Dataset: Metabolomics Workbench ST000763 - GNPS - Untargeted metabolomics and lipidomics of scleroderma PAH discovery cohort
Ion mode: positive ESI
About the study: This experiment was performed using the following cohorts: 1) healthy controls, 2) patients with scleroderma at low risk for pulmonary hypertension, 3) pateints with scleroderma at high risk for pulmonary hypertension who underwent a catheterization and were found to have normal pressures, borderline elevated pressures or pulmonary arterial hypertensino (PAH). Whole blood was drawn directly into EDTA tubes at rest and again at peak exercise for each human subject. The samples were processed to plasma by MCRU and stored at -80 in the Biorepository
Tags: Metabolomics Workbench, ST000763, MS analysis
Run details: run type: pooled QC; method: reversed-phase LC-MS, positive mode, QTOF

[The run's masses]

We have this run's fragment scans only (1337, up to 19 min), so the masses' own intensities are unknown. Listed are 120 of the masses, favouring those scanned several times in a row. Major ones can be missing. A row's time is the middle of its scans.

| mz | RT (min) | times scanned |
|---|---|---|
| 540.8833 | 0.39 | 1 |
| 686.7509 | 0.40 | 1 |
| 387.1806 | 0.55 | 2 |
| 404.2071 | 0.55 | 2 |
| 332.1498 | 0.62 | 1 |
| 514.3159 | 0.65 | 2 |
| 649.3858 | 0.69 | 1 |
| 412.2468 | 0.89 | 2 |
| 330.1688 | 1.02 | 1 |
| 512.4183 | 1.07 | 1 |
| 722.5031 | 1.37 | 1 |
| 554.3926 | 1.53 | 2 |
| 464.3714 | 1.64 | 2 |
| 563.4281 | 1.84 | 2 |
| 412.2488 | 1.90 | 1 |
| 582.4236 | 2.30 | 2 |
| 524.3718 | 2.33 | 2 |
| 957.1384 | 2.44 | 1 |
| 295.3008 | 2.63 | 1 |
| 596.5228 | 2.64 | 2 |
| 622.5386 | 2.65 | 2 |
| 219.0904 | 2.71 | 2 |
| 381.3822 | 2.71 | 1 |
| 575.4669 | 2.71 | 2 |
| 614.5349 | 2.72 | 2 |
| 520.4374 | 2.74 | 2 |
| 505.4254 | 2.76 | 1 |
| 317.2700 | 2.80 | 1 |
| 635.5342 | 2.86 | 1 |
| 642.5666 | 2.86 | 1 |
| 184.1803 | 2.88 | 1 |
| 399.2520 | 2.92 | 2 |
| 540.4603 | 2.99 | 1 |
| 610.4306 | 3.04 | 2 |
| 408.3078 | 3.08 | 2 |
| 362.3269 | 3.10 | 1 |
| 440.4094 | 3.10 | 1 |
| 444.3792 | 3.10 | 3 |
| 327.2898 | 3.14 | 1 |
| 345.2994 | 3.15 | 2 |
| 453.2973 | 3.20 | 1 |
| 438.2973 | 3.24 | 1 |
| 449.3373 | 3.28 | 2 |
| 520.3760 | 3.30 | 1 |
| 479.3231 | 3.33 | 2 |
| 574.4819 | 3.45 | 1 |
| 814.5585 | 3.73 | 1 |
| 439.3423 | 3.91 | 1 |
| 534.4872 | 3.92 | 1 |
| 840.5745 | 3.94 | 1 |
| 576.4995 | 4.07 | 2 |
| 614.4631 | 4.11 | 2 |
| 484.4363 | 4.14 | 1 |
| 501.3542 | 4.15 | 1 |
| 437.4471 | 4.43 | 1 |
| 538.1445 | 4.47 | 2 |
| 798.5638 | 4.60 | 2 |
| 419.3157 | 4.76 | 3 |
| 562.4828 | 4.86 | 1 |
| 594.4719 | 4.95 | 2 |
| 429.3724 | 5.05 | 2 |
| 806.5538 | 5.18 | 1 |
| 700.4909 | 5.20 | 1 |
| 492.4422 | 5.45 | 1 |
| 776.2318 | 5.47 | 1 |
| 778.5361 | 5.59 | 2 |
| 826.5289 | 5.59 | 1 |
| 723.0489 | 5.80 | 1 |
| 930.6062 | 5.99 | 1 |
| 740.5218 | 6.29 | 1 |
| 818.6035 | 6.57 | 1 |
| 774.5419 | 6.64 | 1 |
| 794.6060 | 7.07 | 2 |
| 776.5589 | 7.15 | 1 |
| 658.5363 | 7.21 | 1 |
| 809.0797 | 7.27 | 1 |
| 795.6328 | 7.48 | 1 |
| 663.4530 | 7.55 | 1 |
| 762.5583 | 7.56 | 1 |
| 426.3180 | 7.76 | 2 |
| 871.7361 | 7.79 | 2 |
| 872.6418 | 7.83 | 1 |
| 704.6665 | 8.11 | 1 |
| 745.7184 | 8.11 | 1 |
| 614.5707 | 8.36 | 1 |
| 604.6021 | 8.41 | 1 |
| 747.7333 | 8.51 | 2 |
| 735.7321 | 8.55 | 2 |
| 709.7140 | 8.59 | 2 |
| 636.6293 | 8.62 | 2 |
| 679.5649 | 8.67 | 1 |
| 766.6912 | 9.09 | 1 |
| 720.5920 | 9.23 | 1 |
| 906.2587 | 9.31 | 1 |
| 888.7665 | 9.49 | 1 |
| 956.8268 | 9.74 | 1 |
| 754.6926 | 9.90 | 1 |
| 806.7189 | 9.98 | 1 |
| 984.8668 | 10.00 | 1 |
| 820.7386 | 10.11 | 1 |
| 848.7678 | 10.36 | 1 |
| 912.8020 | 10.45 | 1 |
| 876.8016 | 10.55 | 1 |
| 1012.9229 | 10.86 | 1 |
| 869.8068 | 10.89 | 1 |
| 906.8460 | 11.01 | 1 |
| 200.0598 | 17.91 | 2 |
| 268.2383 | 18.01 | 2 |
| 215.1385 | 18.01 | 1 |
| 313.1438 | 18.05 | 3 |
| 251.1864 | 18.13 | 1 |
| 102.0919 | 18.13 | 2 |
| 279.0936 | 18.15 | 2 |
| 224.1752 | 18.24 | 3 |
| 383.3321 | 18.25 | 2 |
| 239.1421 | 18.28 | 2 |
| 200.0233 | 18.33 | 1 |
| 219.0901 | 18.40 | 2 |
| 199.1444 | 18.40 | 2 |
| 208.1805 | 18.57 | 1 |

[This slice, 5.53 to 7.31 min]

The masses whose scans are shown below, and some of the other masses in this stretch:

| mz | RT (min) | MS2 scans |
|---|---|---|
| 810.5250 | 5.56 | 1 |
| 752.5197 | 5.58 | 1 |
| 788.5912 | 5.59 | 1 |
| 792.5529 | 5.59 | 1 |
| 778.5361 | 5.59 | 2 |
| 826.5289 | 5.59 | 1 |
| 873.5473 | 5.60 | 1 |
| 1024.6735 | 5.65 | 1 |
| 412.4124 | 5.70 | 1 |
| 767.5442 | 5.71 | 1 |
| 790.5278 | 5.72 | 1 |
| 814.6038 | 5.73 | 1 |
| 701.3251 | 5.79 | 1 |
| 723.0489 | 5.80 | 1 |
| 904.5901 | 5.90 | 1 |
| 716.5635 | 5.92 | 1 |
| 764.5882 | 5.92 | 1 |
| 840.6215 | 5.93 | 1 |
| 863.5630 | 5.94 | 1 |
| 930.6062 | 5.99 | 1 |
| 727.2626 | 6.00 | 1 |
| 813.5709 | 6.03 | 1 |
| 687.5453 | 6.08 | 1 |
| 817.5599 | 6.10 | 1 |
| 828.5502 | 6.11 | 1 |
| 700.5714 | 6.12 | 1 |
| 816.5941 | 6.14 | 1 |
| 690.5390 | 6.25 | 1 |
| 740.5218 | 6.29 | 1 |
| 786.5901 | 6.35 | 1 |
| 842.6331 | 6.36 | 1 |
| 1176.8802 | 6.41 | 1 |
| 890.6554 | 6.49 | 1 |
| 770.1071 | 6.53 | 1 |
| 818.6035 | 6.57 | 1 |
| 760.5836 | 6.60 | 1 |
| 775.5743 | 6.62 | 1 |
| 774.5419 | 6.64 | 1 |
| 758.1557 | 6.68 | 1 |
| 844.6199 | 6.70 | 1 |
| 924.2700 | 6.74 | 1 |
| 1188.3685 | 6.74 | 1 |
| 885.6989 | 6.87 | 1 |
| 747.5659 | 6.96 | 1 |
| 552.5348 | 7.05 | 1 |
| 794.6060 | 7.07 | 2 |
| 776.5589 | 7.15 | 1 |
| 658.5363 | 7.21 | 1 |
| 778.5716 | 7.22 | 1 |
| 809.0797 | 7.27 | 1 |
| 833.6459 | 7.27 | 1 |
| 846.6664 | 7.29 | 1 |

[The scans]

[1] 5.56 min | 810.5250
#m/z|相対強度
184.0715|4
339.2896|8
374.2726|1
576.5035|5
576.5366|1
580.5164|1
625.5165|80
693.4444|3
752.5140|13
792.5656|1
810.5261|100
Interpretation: phosphatidylserine; PS 38:5; C44H76NO10P; [M+H]+.
Peak formulas, by exact mass: 339.2896 C21H39O3+ | 810.5261 C44H77NO10P+ precursor

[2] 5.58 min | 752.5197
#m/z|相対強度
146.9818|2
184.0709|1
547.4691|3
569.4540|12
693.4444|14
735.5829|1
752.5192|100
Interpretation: Ion C40H76NNaO8P+, likely [M+Na]+ of C40H76NO8P; structure open. Class: Glycerophospholipids.
Peak formulas, by exact mass: 146.9818 C2H5NaO4P+ | 693.4444 C37H67NaO8P+ (C3H9N lost) | 752.5192 C40H76NNaO8P+ precursor

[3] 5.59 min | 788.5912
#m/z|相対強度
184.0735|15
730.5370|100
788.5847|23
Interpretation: Tentative composition C42H83N3O8P+.
Candidates for C42H82N3O8P [M+H]+, with the chance of each: CCCCCCCCCCCCCCCC(=O)OCC(COP(=O)([O-])OCC[N+](C)(C)C)OC(=O)CCCCCCCCCCCCC1(CCCC)N=N1, p=14% | CCCCCCCCCCCCCCCCCC(=O)OCC(COP(=O)([O-])OCC[N+](C)(C)C)OC(=O)CCCCCCCCCCC1(CCCC)N=N1, p=5% | CCCCCCCCCCCCCCCCCC(=O)OCC(COP(=O)([O-])OCC[N+](C)(C)C)OC(=O)CCCCC1(CCCCCCCCCC)N=N1, p=3% | other, p=78%
Peak formulas, by exact mass: 184.0735 C5H15NO4P+ | 730.5370 C40H77NO8P+ (C2H6N2 lost) | 788.5847 C42H83N3O8P+ precursor

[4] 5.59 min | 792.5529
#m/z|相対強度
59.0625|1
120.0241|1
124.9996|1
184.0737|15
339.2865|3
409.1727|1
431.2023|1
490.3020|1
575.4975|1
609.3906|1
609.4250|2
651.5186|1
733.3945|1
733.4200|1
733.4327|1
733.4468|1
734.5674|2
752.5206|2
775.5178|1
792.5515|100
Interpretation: Tentative composition C45H79NO8P+. Class: Glycerophospholipids.
Peak formulas, by exact mass: 124.9996 C2H6O4P+ | 184.0737 C5H15NO4P+ | 609.3906 C34H58O7P+ | 609.4250 C35H62O6P+ | 752.5206 C42H75NO8P+ (C3H4 lost) | 792.5515 C45H79NO8P+ precursor

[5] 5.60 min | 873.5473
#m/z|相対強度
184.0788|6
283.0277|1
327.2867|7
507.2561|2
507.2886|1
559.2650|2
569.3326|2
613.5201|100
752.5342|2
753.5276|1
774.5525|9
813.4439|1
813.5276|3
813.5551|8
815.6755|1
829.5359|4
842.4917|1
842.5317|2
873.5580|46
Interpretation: Ion C46H82O13P+, likely [M+H]+ of C46H81O13P; structure open. Class: Glycerophospholipids.
Peak formulas, by exact mass: 613.5201 C40H69O4+ | 873.5580 C46H82O13P+ precursor

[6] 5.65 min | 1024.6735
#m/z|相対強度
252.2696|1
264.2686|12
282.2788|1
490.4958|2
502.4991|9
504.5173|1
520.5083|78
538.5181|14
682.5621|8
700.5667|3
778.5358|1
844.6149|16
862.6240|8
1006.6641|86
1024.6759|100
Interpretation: Ion C52H98NO18+, likely [M+H]+ of C52H97NO18; structure open. Class: Sphingolipids.
Candidates for C52H97NO18 [M+H]+, with the chance of each: CCCCCCCCCCCCCC=CC(O)C(COC1OC(CO)C(OC2OC(CO)C(OC3OC(CO)C(O)C(O)C3O)C(O)C2O)C(O)C1O)NC(=O)CCCCCCCCCCCCCCC, p=27% | iGb3Cer d18:1/16:0, CCCCCCCCCCCCCC=CC(O)C(COC1OC(CO)C(OC2OC(CO)C(O)C(OC3OC(CO)C(O)C(O)C3O)C2O)C(O)C1O)NC(=O)CCCCCCCCCCCCCCC, p=7% | CCCCCCCCCCCCCC=CC(O)C(COC1OC(COC2OC(COC3OC(CO)C(O)C(O)C3O)C(O)C(O)C2O)C(O)C(O)C1O)NC(=O)CCCCCCCCCCCCCCC, p=4% | other, p=62%
Peak formulas, by exact mass: 264.2686 C18H34N+ | 502.4991 C34H64NO+ | 682.5621 C40H76NO7+ | 844.6149 C46H86NO12+ | 862.6240 C46H88NO13+ | 1006.6641 C52H96NO17+ (H2O lost) | 1024.6759 C52H98NO18+ precursor

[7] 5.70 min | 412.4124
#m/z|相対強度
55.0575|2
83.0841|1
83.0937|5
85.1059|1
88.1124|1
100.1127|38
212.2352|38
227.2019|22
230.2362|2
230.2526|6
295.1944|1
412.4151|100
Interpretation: Tentative composition C26H54NO2+. This scan alone may not settle the call.
Peak formulas, by exact mass: 100.1127 C6H14N+ | 227.2019 C14H27O2+ | 412.4151 C26H54NO2+ precursor

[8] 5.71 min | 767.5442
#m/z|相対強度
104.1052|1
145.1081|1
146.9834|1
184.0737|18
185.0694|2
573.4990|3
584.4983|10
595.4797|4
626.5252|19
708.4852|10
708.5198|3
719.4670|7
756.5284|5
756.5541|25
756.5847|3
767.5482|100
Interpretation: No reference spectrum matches. No formula scored well. Losses from the precursor: C2H8NO4P to 626.5252. Low-mass fragments fit 145.1081 C5H13N4O+.

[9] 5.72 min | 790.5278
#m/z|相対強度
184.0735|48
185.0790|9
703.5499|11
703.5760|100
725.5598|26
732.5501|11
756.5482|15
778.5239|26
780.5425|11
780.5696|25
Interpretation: Tentative composition C45H75NO8P+. What was isolated is the M+2 isotope of that ion.

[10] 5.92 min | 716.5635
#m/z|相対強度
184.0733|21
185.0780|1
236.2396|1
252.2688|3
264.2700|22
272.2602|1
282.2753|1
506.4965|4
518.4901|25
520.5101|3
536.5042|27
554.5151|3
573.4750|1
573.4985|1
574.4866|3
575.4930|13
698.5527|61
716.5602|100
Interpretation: Tentative: HexCer 34:1;O3 (C40H77NO9, [M+H]+). (hexosylceramide).
Peak formulas, by exact mass: 252.2688 C17H34N+ | 264.2700 C18H34N+ | 506.4965 C33H64NO2+ | 518.4901 C34H64NO2+ | 536.5042 C34H66NO3+ | 698.5527 C40H76NO8+ (H2O lost) | 716.5602 C40H78NO9+ precursor

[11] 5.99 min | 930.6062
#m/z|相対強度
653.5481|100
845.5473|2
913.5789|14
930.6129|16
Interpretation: Ion C49H89NO13P+, likely [M+NH4]+ of C49H85O13P; structure open. Class: Glycerophospholipids.
Peak formulas, by exact mass: 913.5789 C49H86O13P+ (NH3 lost) | 930.6129 C49H89NO13P+ precursor

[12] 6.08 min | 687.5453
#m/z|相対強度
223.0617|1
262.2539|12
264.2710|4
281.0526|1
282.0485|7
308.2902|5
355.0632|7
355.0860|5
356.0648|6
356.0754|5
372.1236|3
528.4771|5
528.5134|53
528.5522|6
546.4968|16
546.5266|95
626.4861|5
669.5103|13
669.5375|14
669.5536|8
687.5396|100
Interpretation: Tentatively the lipid PE-Cer 36:2;O2 (C38H75N2O6P, [M+H]+).
Peak formulas, by exact mass: 262.2539 C18H32N+ | 528.4771 C35H62NO2+ | 528.5134 C36H66NO+ | 528.5522 C37H70N+ | 546.5266 C36H68NO2+ | 669.5103 C38H72NO6P+• | 687.5396 C38H76N2O6P+ precursor

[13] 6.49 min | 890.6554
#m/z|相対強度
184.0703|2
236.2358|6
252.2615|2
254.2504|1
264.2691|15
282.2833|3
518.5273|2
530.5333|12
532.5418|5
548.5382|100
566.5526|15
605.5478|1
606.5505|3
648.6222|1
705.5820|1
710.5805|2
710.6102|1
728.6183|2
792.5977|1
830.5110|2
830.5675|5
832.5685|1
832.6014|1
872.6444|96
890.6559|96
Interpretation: Ion C48H92NO13+, likely [M+H]+ of C48H91NO13; structure open. Class: Sphingolipids.
Peak formulas, by exact mass: 236.2358 C16H30N+ | 264.2691 C18H34N+ | 532.5418 C36H70NO+ | 548.5382 C36H70NO2+ | 566.5526 C36H72NO3+ | 872.6444 C48H90NO12+ (H2O lost) | 890.6559 C48H92NO13+ precursor

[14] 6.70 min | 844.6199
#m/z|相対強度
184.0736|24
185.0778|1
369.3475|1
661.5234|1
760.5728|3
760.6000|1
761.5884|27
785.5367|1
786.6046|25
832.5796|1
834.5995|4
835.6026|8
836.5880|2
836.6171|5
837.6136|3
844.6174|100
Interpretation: ether phosphatidylcholine; PC O-42:8; C50H86NO7P; [M+H]+.
Peak formulas, by exact mass: 184.0736 C5H15NO4P+ | 760.5728 C46H81O6P+• | 760.6000 C46H83NO5P+ (C4H4O2 lost) | 844.6174 C50H87NO7P+ precursor

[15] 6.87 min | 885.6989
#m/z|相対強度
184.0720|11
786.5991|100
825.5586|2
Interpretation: Tentatively the lipid PC 42:3 (C50H94NO8P, [M+NH4]+).
Peak formulas, by exact mass: 786.5991 C44H85NO8P+ (C6H13N lost)

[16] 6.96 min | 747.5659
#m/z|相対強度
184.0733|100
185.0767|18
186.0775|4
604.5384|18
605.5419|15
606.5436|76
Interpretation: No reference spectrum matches. Tentative formulas, best first: C40H80N2O8P+ 0.09.

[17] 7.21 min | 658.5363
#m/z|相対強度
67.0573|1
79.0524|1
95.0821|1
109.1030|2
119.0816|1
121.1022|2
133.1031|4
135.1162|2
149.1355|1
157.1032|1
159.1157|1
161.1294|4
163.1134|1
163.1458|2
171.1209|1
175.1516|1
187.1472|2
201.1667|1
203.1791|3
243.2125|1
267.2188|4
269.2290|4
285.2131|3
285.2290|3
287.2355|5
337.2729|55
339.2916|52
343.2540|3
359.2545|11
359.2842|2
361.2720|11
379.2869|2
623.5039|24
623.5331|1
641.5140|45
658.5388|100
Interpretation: Composition C41H72NO5+; not identified further. Class: Glycerolipids.
Peak formulas, by exact mass: 121.1022 C9H13+ | 135.1162 C10H15+ | 203.1791 C15H23+ | 287.2355 C20H31O+ | 337.2729 C21H37O3+ | 361.2720 C23H37O3+ | 623.5039 C41H67O4+ (H2O + NH3 lost) | 641.5140 C41H69O5+ (NH3 lost) | 658.5388 C41H72NO5+ precursor

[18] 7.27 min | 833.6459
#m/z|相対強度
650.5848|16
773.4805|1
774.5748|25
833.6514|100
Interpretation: Probably SM 42:3;O2, C47H91N2O6P, as [M+Na]+.
Peak formulas, by exact mass: 774.5748 C44H82NNaO6P+ (C3H9N lost) | 833.6514 C47H91N2NaO6P+ precursor

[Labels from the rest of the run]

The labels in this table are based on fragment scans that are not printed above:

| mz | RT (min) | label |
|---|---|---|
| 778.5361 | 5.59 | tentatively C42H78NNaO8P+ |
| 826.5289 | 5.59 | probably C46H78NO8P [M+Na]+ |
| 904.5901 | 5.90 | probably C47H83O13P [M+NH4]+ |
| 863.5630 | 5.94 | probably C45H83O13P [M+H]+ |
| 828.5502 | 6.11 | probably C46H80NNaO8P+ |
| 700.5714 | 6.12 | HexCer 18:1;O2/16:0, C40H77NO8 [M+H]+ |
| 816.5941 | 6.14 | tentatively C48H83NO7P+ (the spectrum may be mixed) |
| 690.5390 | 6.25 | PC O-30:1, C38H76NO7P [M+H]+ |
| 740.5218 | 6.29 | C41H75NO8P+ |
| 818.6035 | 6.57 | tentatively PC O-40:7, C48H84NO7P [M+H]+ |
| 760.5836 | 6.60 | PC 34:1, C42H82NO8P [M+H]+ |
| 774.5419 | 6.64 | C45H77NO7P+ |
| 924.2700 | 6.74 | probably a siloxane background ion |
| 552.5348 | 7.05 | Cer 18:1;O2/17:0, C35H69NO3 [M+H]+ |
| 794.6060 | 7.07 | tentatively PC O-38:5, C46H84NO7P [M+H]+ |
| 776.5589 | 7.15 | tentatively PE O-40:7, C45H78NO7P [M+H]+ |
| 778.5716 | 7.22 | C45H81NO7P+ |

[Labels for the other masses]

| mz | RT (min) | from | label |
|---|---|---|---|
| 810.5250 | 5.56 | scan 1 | PS 38:5, C44H76NO10P [M+H]+ |
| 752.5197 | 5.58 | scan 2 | probably C40H76NO8P [M+Na]+ |
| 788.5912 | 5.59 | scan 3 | tentatively C42H83N3O8P+ |
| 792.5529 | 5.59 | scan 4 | tentatively C45H79NO8P+ |
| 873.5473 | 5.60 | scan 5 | probably C46H81O13P [M+H]+ |
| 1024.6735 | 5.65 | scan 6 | probably C52H97NO18 [M+H]+ |
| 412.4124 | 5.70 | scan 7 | tentatively C26H54NO2+ |
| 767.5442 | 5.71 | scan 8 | not assigned |
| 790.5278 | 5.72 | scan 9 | perhaps an isotope peak of C45H75NO8P+ |
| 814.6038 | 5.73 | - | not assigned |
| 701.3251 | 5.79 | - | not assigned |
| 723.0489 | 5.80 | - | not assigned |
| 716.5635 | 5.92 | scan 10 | tentatively HexCer 34:1;O3 or an isomer, C40H77NO9 [M+H]+ |
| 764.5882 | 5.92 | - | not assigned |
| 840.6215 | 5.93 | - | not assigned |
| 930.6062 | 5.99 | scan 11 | probably C49H85O13P [M+NH4]+ |
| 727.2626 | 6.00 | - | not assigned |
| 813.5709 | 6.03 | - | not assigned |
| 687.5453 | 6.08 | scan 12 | tentatively PE-Cer 36:2;O2, C38H75N2O6P [M+H]+ |
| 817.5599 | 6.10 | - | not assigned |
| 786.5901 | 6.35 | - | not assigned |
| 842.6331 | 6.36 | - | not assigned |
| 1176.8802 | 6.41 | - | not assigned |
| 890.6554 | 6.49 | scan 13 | probably C48H91NO13 [M+H]+ |
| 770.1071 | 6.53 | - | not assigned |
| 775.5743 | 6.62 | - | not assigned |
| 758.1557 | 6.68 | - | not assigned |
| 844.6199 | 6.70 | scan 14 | PC O-42:8, C50H86NO7P [M+H]+ |
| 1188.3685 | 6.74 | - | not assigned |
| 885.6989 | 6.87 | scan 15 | tentatively PC 42:3, C50H94NO8P [M+NH4]+ |
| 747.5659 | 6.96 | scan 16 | not assigned |
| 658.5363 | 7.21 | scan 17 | C41H72NO5+ |
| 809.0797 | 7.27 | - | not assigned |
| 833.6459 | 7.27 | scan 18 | likely SM 42:3;O2, C47H91N2O6P [M+Na]+ |
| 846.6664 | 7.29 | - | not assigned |